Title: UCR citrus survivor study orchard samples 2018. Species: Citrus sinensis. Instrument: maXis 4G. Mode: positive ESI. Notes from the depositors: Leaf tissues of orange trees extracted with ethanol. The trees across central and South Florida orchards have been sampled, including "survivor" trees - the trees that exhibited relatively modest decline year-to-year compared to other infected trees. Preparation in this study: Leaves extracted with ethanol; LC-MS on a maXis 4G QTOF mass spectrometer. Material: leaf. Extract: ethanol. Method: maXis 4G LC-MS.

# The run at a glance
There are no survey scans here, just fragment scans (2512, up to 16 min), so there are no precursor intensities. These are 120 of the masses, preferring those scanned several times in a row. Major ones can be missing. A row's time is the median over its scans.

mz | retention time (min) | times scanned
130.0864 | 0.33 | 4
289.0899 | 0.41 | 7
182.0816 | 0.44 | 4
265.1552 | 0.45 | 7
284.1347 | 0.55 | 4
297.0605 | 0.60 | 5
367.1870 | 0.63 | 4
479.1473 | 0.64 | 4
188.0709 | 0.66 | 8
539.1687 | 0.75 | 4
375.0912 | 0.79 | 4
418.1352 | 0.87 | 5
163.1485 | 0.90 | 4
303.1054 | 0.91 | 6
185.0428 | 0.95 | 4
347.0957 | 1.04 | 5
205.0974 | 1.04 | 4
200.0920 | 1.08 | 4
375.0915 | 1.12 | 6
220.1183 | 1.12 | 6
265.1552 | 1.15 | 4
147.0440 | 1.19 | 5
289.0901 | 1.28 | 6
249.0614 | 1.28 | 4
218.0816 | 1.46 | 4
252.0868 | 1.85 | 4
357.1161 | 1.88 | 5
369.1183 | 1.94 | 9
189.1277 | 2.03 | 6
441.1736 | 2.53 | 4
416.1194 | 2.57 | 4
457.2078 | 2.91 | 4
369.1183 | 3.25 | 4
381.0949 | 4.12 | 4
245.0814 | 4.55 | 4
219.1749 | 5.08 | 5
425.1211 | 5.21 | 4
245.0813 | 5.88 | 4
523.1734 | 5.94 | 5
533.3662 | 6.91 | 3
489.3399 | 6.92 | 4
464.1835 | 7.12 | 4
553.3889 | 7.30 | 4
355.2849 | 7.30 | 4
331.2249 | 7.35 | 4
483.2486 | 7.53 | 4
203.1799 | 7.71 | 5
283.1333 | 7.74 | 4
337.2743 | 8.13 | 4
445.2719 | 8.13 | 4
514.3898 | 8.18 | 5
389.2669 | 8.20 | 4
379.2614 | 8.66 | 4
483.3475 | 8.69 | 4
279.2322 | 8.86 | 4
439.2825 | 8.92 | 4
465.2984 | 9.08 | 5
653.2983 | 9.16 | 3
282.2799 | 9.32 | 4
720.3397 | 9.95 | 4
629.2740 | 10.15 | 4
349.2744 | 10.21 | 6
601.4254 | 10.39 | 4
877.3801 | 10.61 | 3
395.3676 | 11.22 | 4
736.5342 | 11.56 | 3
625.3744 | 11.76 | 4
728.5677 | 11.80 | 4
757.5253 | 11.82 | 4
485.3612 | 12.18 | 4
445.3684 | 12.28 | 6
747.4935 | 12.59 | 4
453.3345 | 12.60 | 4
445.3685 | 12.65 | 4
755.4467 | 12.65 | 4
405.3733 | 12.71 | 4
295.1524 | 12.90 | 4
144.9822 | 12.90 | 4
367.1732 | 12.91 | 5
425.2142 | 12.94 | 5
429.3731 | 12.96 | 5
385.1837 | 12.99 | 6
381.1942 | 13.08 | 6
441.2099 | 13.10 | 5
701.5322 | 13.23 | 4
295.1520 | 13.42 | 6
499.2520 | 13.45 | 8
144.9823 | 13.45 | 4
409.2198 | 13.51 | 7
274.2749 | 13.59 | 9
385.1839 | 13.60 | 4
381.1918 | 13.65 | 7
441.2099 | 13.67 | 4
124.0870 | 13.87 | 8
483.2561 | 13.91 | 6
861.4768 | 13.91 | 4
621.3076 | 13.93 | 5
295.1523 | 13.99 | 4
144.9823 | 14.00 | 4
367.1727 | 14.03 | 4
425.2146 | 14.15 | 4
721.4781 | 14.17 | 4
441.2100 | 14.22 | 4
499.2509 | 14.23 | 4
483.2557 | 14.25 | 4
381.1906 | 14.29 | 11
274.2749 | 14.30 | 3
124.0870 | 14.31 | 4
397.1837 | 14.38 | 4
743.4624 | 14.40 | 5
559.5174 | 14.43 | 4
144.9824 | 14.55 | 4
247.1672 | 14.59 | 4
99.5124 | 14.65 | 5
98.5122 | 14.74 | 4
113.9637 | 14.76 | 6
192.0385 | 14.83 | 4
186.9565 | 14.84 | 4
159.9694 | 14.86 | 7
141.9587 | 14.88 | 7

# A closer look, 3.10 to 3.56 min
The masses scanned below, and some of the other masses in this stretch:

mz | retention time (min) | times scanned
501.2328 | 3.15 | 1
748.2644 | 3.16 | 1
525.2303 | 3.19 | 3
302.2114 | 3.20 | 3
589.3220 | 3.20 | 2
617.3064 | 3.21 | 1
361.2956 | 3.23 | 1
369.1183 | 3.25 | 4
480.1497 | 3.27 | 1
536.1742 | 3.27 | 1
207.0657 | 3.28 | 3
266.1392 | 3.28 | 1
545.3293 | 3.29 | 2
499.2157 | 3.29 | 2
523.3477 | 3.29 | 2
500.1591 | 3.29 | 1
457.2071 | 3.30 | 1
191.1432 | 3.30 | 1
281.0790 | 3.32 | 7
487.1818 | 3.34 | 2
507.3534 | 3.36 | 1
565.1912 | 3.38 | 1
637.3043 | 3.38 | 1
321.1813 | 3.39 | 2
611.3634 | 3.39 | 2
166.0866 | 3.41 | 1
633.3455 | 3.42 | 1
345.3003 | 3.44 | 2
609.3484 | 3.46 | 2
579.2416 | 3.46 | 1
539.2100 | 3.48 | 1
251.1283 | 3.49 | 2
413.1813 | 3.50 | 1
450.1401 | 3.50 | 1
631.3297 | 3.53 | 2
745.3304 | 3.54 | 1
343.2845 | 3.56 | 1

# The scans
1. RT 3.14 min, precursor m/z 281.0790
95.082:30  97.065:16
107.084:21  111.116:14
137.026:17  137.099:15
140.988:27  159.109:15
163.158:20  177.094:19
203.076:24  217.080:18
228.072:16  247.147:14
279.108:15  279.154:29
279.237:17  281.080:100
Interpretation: Tentative composition C15H14NaO4+. A better scan would help confirm this. Some main peaks are unassigned, so the spectrum may be mixed.

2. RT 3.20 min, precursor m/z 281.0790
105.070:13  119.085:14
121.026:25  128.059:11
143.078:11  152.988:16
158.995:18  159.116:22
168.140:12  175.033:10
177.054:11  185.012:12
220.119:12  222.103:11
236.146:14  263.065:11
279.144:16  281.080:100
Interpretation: Tentative composition C15H14NaO4+.

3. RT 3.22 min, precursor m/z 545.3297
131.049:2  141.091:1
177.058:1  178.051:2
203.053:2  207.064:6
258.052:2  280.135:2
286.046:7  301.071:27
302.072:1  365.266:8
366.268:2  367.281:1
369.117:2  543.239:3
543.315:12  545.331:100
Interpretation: Mass differences fit C6H12O6 to 365.266. By mass alone: 141.091 C8H13O2+. No confident formula. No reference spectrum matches.

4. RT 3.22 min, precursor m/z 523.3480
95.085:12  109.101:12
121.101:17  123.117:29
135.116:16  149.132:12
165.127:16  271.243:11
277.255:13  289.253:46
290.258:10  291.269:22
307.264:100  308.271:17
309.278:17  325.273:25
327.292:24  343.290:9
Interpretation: By mass alone: 149.132 C11H17+, 123.117 C9H15+, 121.101 C9H13+, 109.101 C8H13+, 95.085 C7H11+. No confident formula. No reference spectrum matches.

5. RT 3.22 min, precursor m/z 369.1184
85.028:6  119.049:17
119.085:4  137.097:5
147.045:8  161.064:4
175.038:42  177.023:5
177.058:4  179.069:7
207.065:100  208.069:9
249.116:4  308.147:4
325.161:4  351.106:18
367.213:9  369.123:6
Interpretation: Likely formula C17H20O9 ([M+H]+, ion C17H21O9+).
Peak assignments:
85.028: C4H5O2+
119.049: C8H7O+
119.085: C9H11+
137.097: C9H13O+
147.045: C9H7O2+
179.069: C10H11O3+
207.065: C11H11O4+

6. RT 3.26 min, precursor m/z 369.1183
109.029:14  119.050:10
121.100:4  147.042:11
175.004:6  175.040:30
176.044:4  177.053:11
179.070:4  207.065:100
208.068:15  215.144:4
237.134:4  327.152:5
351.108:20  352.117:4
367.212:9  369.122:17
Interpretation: Likely formula C17H20O9 ([M+H]+, ion C17H21O9+). Class: Cinnamic acids and derivatives.
Peak assignments:
109.029: C6H5O2+
119.050: C8H7O+
175.040: C10H7O3+
179.070: C10H11O3+
207.065: C11H11O4+
351.108: C17H19O8+ loss of H2O
369.122: C17H21O9+ precursor

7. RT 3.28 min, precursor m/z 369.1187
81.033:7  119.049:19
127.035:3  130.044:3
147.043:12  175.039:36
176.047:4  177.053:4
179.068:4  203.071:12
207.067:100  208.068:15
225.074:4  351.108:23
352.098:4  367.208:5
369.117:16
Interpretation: The ion is C17H21O9+. A better scan would help confirm this.

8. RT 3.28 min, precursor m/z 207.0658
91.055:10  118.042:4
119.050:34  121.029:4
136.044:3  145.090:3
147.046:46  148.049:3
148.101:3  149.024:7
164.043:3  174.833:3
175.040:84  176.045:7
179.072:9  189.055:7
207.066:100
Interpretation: The ion is C11H11O4+. A better scan would help confirm this.
Peak assignments:
91.055: C7H7+
119.050: C8H7O+ loss of C3H4O3
121.029: C7H5O2+ loss of C4H6O2
149.024: C8H5O3+ loss of C3H6O
175.040: C10H7O3+ loss of CH4O
189.055: C11H9O3+ loss of H2O
207.066: C11H11O4+ precursor

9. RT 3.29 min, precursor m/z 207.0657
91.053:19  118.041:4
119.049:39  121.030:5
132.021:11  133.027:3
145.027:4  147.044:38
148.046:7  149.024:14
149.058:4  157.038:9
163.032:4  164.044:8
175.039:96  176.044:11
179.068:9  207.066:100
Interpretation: Sinapic acid, COc1cc(C=CC(=O)O)cc(OC)c1O or a close isomer (C11H12O5, [M+H-H2O]+).
Possible structures for C11H12O5 [M+H-H2O]+ (probability):
0.41 Sinapic acid, COc1cc(C=CC(=O)O)cc(OC)c1O
0.59 none of these
Peak assignments:
119.049: C8H7O+ loss of C3H4O3
147.044: C9H7O2+ loss of C2H4O2
149.024: C8H5O3+ loss of C3H6O
175.039: C10H7O3+ loss of CH4O
207.066: C11H11O4+ precursor

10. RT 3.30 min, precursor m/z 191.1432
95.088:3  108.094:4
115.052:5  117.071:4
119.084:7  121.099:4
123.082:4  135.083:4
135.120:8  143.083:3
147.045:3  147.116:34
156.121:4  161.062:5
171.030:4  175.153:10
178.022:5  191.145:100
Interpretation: Tentative composition C13H19O+. Possibly formed in the source.

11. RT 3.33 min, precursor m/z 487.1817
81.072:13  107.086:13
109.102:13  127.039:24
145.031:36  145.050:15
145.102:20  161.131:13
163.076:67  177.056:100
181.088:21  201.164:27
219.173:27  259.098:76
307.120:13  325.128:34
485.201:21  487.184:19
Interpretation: Likely formula C22H30O12 ([M+H]+, ion C22H31O12+).

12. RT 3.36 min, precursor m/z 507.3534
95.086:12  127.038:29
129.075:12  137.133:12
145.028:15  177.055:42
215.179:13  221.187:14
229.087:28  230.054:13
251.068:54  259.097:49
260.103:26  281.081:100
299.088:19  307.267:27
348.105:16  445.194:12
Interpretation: Tentative composition C26H51O9+. Another ion of the same compound would help confirm this.

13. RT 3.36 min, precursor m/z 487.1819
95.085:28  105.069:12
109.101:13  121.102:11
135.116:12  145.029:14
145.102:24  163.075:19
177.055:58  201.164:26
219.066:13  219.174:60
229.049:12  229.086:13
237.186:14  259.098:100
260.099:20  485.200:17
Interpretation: Likely formula C22H30O12 ([M+H]+, ion C22H31O12+).
Peak assignments:
95.085: C7H11+
109.101: C8H13+
121.102: C9H13+
145.029: C9H5O2+
145.102: C11H13+
163.075: C10H11O2+
177.055: C10H9O3+
201.164: C15H21+
219.174: C15H23O+
229.049: C13H9O4+
229.086: C14H13O3+
237.186: C15H25O2+

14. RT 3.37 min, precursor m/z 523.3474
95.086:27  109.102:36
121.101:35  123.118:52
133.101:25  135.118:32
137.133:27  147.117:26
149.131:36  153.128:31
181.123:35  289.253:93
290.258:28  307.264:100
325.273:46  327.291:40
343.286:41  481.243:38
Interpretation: By mass alone: 153.128 C10H17O+, 147.117 C11H15+, 137.133 C10H17+, 133.101 C10H13+, 121.101 C9H13+, 109.102 C8H13+. No confident formula. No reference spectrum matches.

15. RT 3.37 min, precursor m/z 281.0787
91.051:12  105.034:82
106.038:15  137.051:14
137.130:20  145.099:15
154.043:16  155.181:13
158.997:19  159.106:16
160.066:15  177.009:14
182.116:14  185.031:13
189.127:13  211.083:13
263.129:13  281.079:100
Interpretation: Tentative composition C15H14NaO4+.

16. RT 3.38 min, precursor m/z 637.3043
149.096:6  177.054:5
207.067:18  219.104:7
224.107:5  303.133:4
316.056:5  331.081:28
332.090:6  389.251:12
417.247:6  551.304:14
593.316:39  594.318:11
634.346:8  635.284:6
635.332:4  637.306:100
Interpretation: Mass differences fit CO2 to 593.316, C3H2O3 to 551.304. By mass alone: 149.096 C10H13O+. No confident formula. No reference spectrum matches.

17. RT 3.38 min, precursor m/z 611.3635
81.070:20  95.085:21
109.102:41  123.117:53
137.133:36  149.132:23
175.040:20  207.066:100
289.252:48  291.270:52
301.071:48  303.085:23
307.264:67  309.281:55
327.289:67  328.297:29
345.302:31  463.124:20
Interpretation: By mass alone: 137.133 C10H17+, 123.117 C9H15+, 109.102 C8H13+, 81.070 C6H9+. No confident formula. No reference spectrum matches.

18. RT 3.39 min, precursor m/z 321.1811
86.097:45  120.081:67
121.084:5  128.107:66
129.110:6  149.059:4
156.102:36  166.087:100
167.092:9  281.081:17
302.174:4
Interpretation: Likely formula C17H24N2O4 ([M+H]+, ion C17H25N2O4+). A better scan would help confirm this.
Possible structures for C17H24N2O4 [M+H]+ (probability):
0.15 CC(=O)NC(CC(C)C)C(=O)NC(Cc1ccccc1)C(=O)O
0.85 none of these
Peak assignments:
86.097: C5H12N+
120.081: C8H10N+
128.107: C7H14NO+
156.102: C8H14NO2+
166.087: C9H12NO2+

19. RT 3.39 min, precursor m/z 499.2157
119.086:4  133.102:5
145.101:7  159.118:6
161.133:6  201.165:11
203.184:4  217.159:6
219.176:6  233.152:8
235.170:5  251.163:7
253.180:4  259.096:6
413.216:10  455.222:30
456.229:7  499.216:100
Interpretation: Tentative composition C22H36NaO11+.
Peak assignments:
119.086: C9H11+
133.102: C10H13+
145.101: C11H13+
159.118: C12H15+
161.133: C12H17+
201.165: C15H21+
217.159: C15H21O+
233.152: C13H22NaO2+
235.170: C15H23O2+
253.180: C15H25O3+
413.216: C19H34NaO8+ loss of C3H2O3
499.216: C22H36NaO11+ precursor

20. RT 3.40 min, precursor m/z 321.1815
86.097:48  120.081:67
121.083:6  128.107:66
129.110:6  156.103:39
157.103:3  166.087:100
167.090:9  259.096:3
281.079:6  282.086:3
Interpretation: Likely formula C17H24N2O4 ([M+H]+, ion C17H25N2O4+).
Possible structures for C17H24N2O4 [M+H]+ (probability):
0.20 CC(=O)NC(CC(C)C)C(=O)NC(Cc1ccccc1)C(=O)O
0.16 CCC(C)C(NC(C)=O)C(=O)NC(Cc1ccccc1)C(=O)O (in silico)
0.64 none of these
Peak assignments:
86.097: C5H12N+
120.081: C8H10N+
128.107: C7H14NO+
156.103: C8H14NO2+
166.087: C9H12NO2+

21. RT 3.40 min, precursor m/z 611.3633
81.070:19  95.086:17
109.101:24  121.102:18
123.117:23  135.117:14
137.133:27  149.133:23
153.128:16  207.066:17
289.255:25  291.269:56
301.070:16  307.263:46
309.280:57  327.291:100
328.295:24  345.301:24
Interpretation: By mass alone: 153.128 C10H17O+, 149.133 C11H17+, 137.133 C10H17+, 135.117 C10H15+, 123.117 C9H15+, 81.070 C6H9+. No confident formula. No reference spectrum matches.

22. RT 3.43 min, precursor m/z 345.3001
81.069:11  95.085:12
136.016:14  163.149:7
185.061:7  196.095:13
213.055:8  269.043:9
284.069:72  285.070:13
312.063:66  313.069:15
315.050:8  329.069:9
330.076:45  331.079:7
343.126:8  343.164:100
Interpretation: By mass alone: 81.069 C6H9+. No confident formula. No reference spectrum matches.

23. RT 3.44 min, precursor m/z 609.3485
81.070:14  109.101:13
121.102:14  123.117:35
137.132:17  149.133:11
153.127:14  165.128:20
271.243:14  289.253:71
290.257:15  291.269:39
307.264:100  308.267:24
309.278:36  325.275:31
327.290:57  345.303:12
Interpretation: Likely formula C29H52O13 ([M+H]+, ion C29H53O13+). Another ion of the same compound would help confirm this.
Peak assignments:
81.070: C6H9+
109.101: C8H13+
121.102: C9H13+
123.117: C9H15+
137.132: C10H17+
149.133: C11H17+
153.127: C10H17O+
165.128: C11H17O+
271.243: C20H31+
289.253: C20H33O+
291.269: C20H35O+
307.264: C20H35O2+
309.278: C20H37O2+
325.275: C20H37O3+
327.290: C20H39O3+

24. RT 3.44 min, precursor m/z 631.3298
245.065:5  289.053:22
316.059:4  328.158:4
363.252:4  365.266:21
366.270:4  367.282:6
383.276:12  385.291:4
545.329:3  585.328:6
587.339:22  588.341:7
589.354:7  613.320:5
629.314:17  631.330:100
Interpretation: Appears at about the same time as scan 23, and the two masses fit one molecule, C29H52O13, as [M+H]+ there and [M+Na]+ here. That would make the ion C29H52NaO13+.
Peak assignments:
289.053: C9H14NaO9+
363.252: C22H35O4+
365.266: C20H38NaO4+
367.282: C20H40NaO4+
383.276: C20H40NaO5+
545.329: C26H50NaO10+ loss of C3H2O3
587.339: C28H52NaO11+ loss of CO2
613.320: C29H50NaO12+ loss of H2O
631.330: C29H52NaO13+ precursor

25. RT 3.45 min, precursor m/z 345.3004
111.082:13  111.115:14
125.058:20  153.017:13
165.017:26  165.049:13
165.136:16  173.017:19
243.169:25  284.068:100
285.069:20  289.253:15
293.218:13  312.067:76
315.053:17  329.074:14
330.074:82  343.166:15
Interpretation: No confident formula. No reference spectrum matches.

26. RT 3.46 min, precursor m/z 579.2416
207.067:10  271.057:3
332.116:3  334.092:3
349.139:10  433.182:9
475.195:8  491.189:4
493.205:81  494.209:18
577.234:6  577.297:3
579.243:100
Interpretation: Likely formula C27H40O12 ([M+Na]+, ion C27H40NaO12+). Another ion of the same compound would help confirm this.
Peak assignments:
433.182: C21H30NaO8+
491.189: C23H32NaO10+ loss of C4H8O2
493.205: C23H34NaO10+ loss of C4H6O2
579.243: C27H40NaO12+ precursor

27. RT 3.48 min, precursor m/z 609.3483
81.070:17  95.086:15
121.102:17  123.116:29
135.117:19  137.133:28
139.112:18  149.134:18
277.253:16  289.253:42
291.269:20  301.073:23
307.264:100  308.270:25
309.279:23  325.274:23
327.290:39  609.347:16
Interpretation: Likely formula C29H52O13 ([M+H]+, ion C29H53O13+). Another ion of the same compound would help confirm this.
Peak assignments:
81.070: C6H9+
95.086: C7H11+
121.102: C9H13+
123.116: C9H15+
135.117: C10H15+
137.133: C10H17+
139.112: C9H15O+
277.253: C19H33O+
289.253: C20H33O+
291.269: C20H35O+
307.264: C20H35O2+
309.279: C20H37O2+
325.274: C20H37O3+
327.290: C20H39O3+
609.347: C29H53O13+ precursor

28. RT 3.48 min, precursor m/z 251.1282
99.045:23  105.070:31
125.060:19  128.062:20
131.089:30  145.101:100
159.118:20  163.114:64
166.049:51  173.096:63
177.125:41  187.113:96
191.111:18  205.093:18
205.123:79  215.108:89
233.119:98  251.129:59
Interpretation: The ion is C14H19O4+.

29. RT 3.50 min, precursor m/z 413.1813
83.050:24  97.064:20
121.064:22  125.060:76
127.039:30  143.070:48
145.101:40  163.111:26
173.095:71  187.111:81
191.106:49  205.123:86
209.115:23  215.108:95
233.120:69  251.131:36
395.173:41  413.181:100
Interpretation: The ion is C20H29O9+.
Peak assignments:
83.050: C5H7O+
97.064: C6H9O+
121.064: C8H9O+
125.060: C7H9O2+
127.039: C6H7O3+
143.070: C7H11O3+
145.101: C11H13+
163.111: C11H15O+
173.095: C12H13O+
187.111: C13H15O+
205.123: C13H17O2+
215.108: C14H15O2+
413.181: C20H29O9+ precursor

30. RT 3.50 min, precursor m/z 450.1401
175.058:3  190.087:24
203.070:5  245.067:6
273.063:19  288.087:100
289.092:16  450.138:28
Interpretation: Likely formula C21H23NO10 ([M+H]+, ion C21H24NO10+).
Peak assignments:
190.087: C11H12NO2+
203.070: C12H11O3+
273.063: C14H11NO5+•
288.087: C15H14NO5+
450.138: C21H24NO10+ precursor

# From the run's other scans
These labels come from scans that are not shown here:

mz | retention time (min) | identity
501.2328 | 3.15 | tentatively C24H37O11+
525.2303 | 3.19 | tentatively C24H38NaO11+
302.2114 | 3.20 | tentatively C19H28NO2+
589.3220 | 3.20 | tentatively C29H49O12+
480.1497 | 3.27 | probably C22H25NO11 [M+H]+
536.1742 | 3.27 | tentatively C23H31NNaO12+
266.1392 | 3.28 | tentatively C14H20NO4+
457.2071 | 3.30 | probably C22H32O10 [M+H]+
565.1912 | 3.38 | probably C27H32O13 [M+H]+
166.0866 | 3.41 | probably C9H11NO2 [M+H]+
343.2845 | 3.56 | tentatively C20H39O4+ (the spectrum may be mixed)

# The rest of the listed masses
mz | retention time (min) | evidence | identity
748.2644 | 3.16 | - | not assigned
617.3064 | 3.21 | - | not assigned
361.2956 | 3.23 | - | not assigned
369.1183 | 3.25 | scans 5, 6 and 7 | probably C17H20O9 [M+H]+
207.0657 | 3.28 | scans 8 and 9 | Sinapic acid or an isomer, C11H12O5 [M+H-H2O]+
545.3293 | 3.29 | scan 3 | not assigned
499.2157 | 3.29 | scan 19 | tentatively C22H36NaO11+
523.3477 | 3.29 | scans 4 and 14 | not assigned
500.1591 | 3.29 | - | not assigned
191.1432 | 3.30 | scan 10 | tentatively C13H19O+
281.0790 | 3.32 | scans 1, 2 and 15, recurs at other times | tentatively C15H14NaO4+ (the spectrum may be mixed) (perhaps background, or a peak's tail)
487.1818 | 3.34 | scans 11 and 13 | probably C22H30O12 [M+H]+
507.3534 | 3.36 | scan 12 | tentatively C26H51O9+
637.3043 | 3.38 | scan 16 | not assigned
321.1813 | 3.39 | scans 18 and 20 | probably C17H24N2O4 [M+H]+
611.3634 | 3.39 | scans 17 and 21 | not assigned
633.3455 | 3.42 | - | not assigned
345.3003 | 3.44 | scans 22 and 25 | not assigned
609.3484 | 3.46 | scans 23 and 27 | probably C29H52O13 [M+H]+
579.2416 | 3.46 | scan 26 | probably C27H40O12 [M+Na]+
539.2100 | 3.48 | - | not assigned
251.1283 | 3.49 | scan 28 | probably C14H19O4+
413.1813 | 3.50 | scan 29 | C20H29O9+
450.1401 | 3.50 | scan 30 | probably C21H23NO10 [M+H]+
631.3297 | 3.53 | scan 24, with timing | probably [M+Na]+ of the molecule that gives 609.3484 (C29H52O13)
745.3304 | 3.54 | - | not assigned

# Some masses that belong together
- At 3.46 min, 2 masses probably come from one molecule, C29H52O13: 609.3484 [M+H]+ and 631.3297 [M+Na]+.